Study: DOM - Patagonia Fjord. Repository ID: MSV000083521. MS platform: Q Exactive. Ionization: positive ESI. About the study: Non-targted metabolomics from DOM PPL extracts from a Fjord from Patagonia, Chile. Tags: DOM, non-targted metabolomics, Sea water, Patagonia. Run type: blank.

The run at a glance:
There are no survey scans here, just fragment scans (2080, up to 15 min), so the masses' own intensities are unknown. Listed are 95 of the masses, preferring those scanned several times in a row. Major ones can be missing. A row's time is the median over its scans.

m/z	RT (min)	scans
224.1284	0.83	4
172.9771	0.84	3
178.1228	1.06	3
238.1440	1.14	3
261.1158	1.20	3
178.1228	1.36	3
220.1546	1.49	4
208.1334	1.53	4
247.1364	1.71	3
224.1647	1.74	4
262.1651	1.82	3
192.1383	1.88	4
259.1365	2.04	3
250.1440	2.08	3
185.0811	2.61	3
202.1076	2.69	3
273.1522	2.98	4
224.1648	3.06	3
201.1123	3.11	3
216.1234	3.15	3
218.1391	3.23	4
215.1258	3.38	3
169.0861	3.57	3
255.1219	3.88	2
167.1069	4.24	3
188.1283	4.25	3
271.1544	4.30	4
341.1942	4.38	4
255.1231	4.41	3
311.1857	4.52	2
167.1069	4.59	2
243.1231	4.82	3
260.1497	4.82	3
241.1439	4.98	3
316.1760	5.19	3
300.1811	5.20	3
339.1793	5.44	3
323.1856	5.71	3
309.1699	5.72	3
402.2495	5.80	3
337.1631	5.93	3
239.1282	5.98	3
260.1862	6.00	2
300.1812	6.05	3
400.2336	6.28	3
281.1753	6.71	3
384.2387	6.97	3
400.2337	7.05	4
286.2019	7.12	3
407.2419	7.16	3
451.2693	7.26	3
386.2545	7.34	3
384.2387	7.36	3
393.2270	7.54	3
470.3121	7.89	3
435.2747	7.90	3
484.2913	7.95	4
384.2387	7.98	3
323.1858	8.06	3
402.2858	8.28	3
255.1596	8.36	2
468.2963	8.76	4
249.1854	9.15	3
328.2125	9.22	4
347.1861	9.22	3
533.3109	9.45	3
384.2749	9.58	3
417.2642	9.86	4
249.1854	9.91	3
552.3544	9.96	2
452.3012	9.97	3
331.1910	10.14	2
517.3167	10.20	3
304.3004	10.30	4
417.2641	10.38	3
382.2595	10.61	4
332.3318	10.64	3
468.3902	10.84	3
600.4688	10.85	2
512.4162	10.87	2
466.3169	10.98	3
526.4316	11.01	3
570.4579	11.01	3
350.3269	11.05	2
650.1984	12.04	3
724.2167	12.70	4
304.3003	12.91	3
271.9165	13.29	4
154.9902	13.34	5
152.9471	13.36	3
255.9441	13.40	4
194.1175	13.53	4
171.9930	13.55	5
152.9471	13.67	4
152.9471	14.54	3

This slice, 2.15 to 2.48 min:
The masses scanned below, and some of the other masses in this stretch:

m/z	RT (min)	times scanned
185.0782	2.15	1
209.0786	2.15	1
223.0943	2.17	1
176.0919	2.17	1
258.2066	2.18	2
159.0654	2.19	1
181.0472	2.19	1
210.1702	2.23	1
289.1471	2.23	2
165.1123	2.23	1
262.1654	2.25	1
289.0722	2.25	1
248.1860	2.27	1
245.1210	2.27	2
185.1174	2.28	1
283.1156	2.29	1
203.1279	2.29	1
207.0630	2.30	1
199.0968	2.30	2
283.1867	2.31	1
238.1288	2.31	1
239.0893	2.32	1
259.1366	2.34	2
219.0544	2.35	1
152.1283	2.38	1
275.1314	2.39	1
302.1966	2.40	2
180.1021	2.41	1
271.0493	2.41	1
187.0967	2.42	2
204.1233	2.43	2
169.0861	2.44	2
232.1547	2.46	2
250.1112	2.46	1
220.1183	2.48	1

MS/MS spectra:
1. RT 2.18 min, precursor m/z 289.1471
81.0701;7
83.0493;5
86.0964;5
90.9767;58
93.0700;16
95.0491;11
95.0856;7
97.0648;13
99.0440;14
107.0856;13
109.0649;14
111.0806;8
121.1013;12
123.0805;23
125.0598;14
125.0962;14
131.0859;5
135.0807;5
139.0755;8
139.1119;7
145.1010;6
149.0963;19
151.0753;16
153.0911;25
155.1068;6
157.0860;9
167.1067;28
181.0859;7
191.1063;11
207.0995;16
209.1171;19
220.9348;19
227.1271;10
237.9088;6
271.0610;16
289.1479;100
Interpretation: Fragments with one fitting formula: 167.1067 C10H15O2+, 157.0860 C8H13O3+, 155.1068 C9H15O2+, 153.0911 C9H13O2+, 139.1119 C9H15O+, 139.0755 C8H11O2+, 131.0859 C10H11+, 125.0598 C7H9O2+, 111.0806 C7H11O+, 109.0649 C7H9O+, 107.0856 C8H11+, 99.0440 C5H7O2+, 97.0648 C6H9O+, 95.0856 C7H11+, 95.0491 C6H7O+, 93.0700 C7H9+, 86.0964 C5H12N+, 83.0493 C5H7O+, 81.0701 C6H9+. No formula scored well. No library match.

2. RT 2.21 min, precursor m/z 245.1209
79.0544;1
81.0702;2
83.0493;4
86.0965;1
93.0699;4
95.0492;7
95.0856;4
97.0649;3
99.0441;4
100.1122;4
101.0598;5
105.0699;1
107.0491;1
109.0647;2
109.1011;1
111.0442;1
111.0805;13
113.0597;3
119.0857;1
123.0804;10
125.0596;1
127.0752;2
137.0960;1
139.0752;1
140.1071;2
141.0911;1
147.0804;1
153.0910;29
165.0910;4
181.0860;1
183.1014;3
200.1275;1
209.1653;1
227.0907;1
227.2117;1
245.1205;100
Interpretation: Fragments with one fitting formula: 113.0597 C6H9O2+, 111.0805 C7H11O+, 109.0647 C7H9O+, 101.0598 C5H9O2+, 99.0441 C5H7O2+, 97.0649 C6H9O+, 95.0856 C7H11+, 95.0492 C6H7O+, 93.0699 C7H9+, 83.0493 C5H7O+, 81.0702 C6H9+. No formula scored well. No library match.

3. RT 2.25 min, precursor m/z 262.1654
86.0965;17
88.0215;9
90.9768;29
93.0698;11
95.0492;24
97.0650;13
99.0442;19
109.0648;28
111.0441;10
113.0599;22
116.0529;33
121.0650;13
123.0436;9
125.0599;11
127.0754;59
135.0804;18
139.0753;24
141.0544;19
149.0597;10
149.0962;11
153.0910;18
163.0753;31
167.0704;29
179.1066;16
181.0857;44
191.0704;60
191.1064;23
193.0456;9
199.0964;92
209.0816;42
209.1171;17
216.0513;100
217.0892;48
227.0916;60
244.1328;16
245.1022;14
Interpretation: Best ion formula, uncertain: C12H24NO5+. Another ion of the same compound would help confirm this.
Peak formulas, by exact mass: 93.0698: C7H9+; 95.0492: C6H7O+; 97.0650: C6H9O+; 99.0442: C5H7O2+; 109.0648: C7H9O+; 111.0441: C6H7O2+; 113.0599: C6H9O2+; 121.0650: C8H9O+; 123.0436: C7H7O2+; 125.0599: C7H9O2+; 139.0753: C8H11O2+; 141.0544: C7H9O3+; 149.0597: C9H9O2+; 153.0910: C9H13O2+; 163.0753: C10H11O2+; 167.0704: C9H11O3+; 179.1066: C11H15O2+; 181.0857: C10H13O3+; 191.1064: C12H15O2+; 199.0964: C10H15O4+; 209.1171: C12H17O3+

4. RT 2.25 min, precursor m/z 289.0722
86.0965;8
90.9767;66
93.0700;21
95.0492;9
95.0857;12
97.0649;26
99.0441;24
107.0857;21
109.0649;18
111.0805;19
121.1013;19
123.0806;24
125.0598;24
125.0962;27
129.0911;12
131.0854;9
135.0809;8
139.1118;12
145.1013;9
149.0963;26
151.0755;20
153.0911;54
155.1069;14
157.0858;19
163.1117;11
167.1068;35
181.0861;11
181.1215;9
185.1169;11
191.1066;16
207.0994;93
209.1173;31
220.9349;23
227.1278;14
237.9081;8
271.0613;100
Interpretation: Neutral losses: H2O to 271.0613. Fragments with one fitting formula: 167.1068 C10H15O2+, 163.1117 C11H15O+, 157.0858 C8H13O3+, 153.0911 C9H13O2+, 151.0755 C9H11O2+, 139.1118 C9H15O+, 131.0854 C10H11+, 129.0911 C7H13O2+, 125.0598 C7H9O2+, 111.0805 C7H11O+, 109.0649 C7H9O+, 107.0857 C8H11+, 99.0441 C5H7O2+, 97.0649 C6H9O+, 95.0857 C7H11+, 95.0492 C6H7O+, 93.0700 C7H9+, 86.0965 C5H12N+. No formula scored well. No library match.

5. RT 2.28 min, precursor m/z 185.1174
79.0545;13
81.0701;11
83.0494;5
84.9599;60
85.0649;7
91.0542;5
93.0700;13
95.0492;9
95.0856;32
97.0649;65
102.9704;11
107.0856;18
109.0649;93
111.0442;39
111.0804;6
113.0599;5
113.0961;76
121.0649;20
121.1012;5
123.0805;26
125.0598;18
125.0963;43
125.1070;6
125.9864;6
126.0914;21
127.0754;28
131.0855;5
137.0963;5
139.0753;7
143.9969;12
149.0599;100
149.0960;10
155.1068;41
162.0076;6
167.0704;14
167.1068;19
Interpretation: Ion C10H17O3+, likely [M+H]+ of C10H16O3; structure open.
Peak formulas, by exact mass: 79.0545: C6H7+; 81.0701: C6H9+; 83.0494: C5H7O+; 85.0649: C5H9O+; 91.0542: C7H7+; 93.0700: C7H9+; 95.0492: C6H7O+; 95.0856: C7H11+; 97.0649: C6H9O+; 107.0856: C8H11+; 109.0649: C7H9O+; 111.0442: C6H7O2+; 111.0804: C7H11O+; 113.0599: C6H9O2+; 113.0961: C7H13O+; 121.0649: C8H9O+; 125.0598: C7H9O2+; 131.0855: C10H11+; 137.0963: C9H13O+; 139.0753: C8H11O2+; 155.1068: C9H15O2+; 167.1068: C10H15O2+

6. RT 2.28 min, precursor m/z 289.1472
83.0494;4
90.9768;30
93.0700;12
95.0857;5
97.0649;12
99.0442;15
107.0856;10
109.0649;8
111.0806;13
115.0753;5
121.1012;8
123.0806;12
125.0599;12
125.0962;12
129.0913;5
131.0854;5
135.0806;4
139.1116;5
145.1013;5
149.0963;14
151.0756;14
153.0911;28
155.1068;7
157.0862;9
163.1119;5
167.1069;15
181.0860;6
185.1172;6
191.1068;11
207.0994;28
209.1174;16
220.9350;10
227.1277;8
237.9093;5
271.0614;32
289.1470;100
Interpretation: Fragments with one fitting formula: 167.1069 C10H15O2+, 157.0862 C8H13O3+, 155.1068 C9H15O2+, 153.0911 C9H13O2+, 139.1116 C9H15O+, 131.0854 C10H11+, 129.0913 C7H13O2+, 125.0599 C7H9O2+, 115.0753 C6H11O2+, 111.0806 C7H11O+, 109.0649 C7H9O+, 107.0856 C8H11+, 99.0442 C5H7O2+, 97.0649 C6H9O+, 95.0857 C7H11+, 93.0700 C7H9+, 83.0494 C5H7O+. No formula scored well. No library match.

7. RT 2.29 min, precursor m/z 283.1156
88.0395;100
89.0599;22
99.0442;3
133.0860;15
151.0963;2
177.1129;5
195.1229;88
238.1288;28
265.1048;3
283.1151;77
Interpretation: Best ion formula, uncertain: C12H20NaO6+. This spectrum alone may not be enough to confirm it.

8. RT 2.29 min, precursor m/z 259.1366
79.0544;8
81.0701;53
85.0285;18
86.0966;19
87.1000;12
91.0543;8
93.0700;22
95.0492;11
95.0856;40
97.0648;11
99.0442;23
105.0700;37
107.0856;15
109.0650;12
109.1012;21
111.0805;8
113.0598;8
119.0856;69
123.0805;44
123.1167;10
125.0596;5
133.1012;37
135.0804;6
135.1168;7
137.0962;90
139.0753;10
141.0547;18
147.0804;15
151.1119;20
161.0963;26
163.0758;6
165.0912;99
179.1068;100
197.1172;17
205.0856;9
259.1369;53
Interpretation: Fragments with one fitting formula: 151.1119 C10H15O+, 141.0547 C7H9O3+, 137.0962 C9H13O+, 135.1168 C10H15+, 125.0596 C7H9O2+, 123.1167 C9H15+, 113.0598 C6H9O2+, 111.0805 C7H11O+, 109.1012 C8H13+, 109.0650 C7H9O+, 107.0856 C8H11+, 99.0442 C5H7O2+, 97.0648 C6H9O+, 95.0856 C7H11+, 95.0492 C6H7O+, 93.0700 C7H9+, 85.0285 C4H5O2+, 81.0701 C6H9+, 79.0544 C6H7+. No formula scored well. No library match.

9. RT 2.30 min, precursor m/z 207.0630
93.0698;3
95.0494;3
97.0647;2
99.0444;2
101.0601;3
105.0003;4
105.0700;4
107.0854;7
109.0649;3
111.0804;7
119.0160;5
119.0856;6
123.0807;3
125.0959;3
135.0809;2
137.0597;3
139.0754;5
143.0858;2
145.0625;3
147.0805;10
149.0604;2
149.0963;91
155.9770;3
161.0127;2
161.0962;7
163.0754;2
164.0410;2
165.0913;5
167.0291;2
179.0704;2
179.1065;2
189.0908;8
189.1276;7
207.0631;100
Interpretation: The ion is C9H12NaO4+. Another ion of the same compound would help confirm this.

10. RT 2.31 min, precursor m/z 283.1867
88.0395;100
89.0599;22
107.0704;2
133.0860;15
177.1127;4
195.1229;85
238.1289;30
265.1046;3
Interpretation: Neutral losses: C2H7N to 238.1289. Tentative formulas, best first: C11H27N2O6+ 0.80. If C11H27N2O6+: assigned ions: 238.1289 C9H20NO6+, 195.1229 C8H19O5+, 177.1127 C8H17O4+, 89.0599 C4H9O2+, 88.0395 C3H6NO2+. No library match.

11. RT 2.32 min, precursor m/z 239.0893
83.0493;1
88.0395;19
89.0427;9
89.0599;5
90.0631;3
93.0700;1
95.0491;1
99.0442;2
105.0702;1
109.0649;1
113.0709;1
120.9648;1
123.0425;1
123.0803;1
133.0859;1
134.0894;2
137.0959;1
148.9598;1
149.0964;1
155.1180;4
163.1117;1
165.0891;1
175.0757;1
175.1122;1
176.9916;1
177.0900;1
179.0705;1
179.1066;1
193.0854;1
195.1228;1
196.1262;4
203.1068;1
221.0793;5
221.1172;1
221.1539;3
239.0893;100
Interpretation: The ion is C10H16NaO5+. This scan alone may not settle the call.

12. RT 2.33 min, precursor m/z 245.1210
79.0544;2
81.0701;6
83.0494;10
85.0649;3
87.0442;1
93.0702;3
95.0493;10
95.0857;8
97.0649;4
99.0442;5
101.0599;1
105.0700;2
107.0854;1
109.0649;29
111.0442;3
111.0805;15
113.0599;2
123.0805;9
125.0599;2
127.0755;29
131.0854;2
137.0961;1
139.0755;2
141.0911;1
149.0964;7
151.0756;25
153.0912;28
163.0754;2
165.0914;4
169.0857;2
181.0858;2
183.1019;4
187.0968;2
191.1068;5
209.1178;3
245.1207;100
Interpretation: Tentative formulas, best first: C12H21O3S+ 0.89. If C12H21O3S+: fragments: 209.1178 C12H17O3+, 191.1068 C12H15O2+, 183.1019 C10H15O3+, 181.0858 C10H13O3+, 169.0857 C9H13O3+, 163.0754 C10H11O2+, 153.0912 C9H13O2+, 151.0756 C9H11O2+, 141.0911 C8H13O2+, 139.0755 C8H11O2+, 137.0961 C9H13O+, 131.0854 C10H11+, 125.0599 C7H9O2+, 113.0599 C6H9O2+, 111.0805 C7H11O+, 111.0442 C6H7O2+, 109.0649 C7H9O+, 107.0854 C8H11+, 105.0700 C8H9+, 101.0599 C5H9O2+, 99.0442 C5H7O2+, 97.0649 C6H9O+, 95.0857 C7H11+, 95.0493 C6H7O+, 93.0702 C7H9+, 87.0442 C4H7O2+, 85.0649 C5H9O+, 83.0494 C5H7O+, 81.0701 C6H9+, 79.0544 C6H7+. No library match.

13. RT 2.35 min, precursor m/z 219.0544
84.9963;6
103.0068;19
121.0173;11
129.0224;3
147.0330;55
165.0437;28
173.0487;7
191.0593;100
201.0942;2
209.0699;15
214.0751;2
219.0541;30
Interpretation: Likely calcium adduct ion: CaC7H15O5+.

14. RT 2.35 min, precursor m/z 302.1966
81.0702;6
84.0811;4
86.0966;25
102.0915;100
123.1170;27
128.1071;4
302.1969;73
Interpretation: Tentatively CC1(C)CC(OC(=O)CCC(=O)O)CC(C)(C)N1CCO (C15H27NO5, [M+H]+).
Peak formulas, by exact mass: 81.0702: C6H9+; 86.0966: C5H12N+; 102.0915: C5H12NO+; 123.1170: C9H15+; 302.1969: precursor
Structure candidates for C15H27NO5 [M+H]+, most likely first: CC1(C)CC(OC(=O)CCC(=O)O)CC(C)(C)N1CCO 0.55; CC1(C)CC(O)CC(C)(C)N1CCOC(=O)CCC(=O)O 0.07; CCON1C(C)(C)CC(OC(=O)CCC(=O)O)CC1(C)C 0.03; something else 0.35

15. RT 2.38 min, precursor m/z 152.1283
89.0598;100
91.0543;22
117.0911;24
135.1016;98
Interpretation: [M+NH4]+ of C6H14O3, probably 2-(2-Ethoxyethoxy)ethanol, CCOCCOCCO. Class: Organooxygen compounds.
Peak formulas, by exact mass: 89.0598: C4H9O2+; 117.0911: C6H13O2+; 135.1016: C6H15O3+
Structure candidates for C6H14O3 [M+NH4]+, most likely first: 2-(2-Ethoxyethoxy)ethanol, CCOCCOCCO 0.77; something else 0.23

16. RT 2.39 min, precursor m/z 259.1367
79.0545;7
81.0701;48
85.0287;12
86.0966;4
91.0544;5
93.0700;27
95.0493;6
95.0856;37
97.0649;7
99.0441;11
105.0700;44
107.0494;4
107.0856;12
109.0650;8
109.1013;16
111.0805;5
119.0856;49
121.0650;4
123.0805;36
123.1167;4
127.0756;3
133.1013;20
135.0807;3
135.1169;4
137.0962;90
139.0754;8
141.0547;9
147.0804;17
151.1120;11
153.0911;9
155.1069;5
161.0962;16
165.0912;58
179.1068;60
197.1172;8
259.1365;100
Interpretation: Best ion formula, uncertain: C13H23O3S+.
Peak formulas, by exact mass: 79.0545: C6H7+; 81.0701: C6H9+; 85.0287: C4H5O2+; 91.0544: C7H7+; 93.0700: C7H9+; 95.0493: C6H7O+; 95.0856: C7H11+; 97.0649: C6H9O+; 99.0441: C5H7O2+; 105.0700: C8H9+; 107.0856: C8H11+; 109.0650: C7H9O+; 109.1013: C8H13+; 111.0805: C7H11O+; 119.0856: C9H11+; 121.0650: C8H9O+; 123.1167: C9H15+; 135.1169: C10H15+; 137.0962: C9H13O+; 139.0754: C8H11O2+; 141.0547: C7H9O3+; 147.0804: C10H11O+; 151.1120: C10H15O+; 153.0911: C9H13O2+; 155.1069: C9H15O2+; 161.0962: C11H13O+; 179.1068: C11H15O2+; 197.1172: C11H17O3+; 259.1365: precursor

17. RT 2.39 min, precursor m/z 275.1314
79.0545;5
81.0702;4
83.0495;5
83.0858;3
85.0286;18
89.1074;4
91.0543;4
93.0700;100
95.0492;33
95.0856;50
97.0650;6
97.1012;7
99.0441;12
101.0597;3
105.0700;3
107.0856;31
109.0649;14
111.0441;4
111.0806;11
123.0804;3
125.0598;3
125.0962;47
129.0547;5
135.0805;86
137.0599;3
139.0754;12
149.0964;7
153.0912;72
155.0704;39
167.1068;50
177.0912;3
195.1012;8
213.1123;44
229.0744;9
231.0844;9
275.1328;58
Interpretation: Tentative formulas, best first: C13H23O4S+ 0.79. If right, neutral C13H22O4S, [M+H]+. If C13H23O4S+: peaks explained: 213.1123 C11H17O4+, 195.1012 C11H15O3+, 167.1068 C10H15O2+, 155.0704 C8H11O3+, 153.0912 C9H13O2+, 139.0754 C8H11O2+, 129.0547 C6H9O3+, 111.0806 C7H11O+, 111.0441 C6H7O2+, 109.0649 C7H9O+, 107.0856 C8H11+, 99.0441 C5H7O2+, 97.1012 C7H13+, 97.0650 C6H9O+, 95.0856 C7H11+, 95.0492 C6H7O+, 93.0700 C7H9+, 91.0543 C7H7+, 85.0286 C4H5O2+, 83.0495 C5H7O+, 79.0545 C6H7+. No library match.

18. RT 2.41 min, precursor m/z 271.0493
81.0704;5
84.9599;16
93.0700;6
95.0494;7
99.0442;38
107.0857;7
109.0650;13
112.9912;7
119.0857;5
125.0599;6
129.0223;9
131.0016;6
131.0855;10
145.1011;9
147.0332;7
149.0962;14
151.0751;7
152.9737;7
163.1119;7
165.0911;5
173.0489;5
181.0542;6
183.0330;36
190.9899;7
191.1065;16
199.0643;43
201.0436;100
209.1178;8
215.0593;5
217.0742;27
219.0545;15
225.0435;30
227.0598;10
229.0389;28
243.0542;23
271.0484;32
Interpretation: Neutral losses: CO to 243.0542, C2H2O to 229.0389, CH2O2 to 225.0435. Fragments with one fitting formula: 125.0599 C7H9O2+, 119.0857 C9H11+, 109.0650 C7H9O+, 107.0857 C8H11+, 99.0442 C5H7O2+, 95.0494 C6H7O+, 93.0700 C7H9+. No formula scored well. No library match.

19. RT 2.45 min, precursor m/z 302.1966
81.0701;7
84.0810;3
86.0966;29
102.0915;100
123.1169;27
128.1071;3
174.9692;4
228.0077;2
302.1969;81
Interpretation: Tentatively CC1(C)CC(OC(=O)CCC(=O)O)CC(C)(C)N1CCO (C15H27NO5, [M+H]+).
Peak formulas, by exact mass: 81.0701: C6H9+; 86.0966: C5H12N+; 102.0915: C5H12NO+; 123.1169: C9H15+; 302.1969: precursor
Structure candidates for C15H27NO5 [M+H]+, most likely first: CC1(C)CC(OC(=O)CCC(=O)O)CC(C)(C)N1CCO 0.54; CC1(C)CC(O)CC(C)(C)N1CCOC(=O)CCC(=O)O 0.07; CCON1C(C)(C)CC(OC(=O)CCC(=O)O)CC1(C)C 0.03; something else 0.36

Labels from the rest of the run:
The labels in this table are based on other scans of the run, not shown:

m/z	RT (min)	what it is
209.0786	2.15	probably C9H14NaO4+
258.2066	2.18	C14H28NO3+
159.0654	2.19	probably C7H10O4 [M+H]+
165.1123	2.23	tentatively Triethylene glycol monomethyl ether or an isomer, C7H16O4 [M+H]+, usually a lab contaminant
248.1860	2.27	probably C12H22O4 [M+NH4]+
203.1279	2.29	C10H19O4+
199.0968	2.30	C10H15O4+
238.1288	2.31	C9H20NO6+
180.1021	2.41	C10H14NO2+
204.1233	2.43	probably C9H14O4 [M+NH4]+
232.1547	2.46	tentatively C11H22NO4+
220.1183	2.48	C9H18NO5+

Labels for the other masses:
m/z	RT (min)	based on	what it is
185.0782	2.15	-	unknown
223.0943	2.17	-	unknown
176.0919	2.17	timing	probably [M+NH4]+ of the molecule that gives 159.0654 (C7H10O4)
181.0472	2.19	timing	probably [M+Na]+ of the molecule that gives 159.0654 (C7H10O4)
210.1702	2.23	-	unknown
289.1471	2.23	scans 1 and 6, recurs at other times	unknown (perhaps background, or a peak's tail)
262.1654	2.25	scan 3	tentatively C12H24NO5+
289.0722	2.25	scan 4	unknown
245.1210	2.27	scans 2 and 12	unknown
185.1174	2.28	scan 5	probably C10H16O3 [M+H]+
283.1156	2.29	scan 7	tentatively C12H20NaO6+
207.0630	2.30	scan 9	probably C9H12NaO4+
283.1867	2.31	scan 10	unknown
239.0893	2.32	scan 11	probably C10H16NaO5+
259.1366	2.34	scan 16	tentatively C13H23O3S+
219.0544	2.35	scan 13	probably a calcium adduct ion
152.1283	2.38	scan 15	likely 2-(2-Ethoxyethoxy)ethanol, C6H14O3 [M+NH4]+, usually a lab contaminant
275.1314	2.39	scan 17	unknown
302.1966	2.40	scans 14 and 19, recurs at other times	tentatively CC1(C)CC(OC(=O)CCC(=O)O)CC(C)(C)N1CCO, C15H27NO5 [M+H]+, usually a lab contaminant (perhaps background, or a peak's tail)
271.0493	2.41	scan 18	unknown
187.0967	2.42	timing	probably [M+H]+ of the molecule that gives 204.1233 (C9H14O4)
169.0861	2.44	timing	probably [M+H-H2O]+ of the molecule that gives 204.1233 (C9H14O4)
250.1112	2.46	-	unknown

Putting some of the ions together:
- At 2.19 min, 3 masses probably come from one molecule, C7H10O4: 159.0654 [M+H]+, 181.0472 [M+Na]+ and 176.0919 [M+NH4]+.
- At 2.43 min, 3 masses probably come from one molecule, C9H14O4: 204.1233 [M+NH4]+, 187.0967 [M+H]+ and 169.0861 [M+H-H2O]+.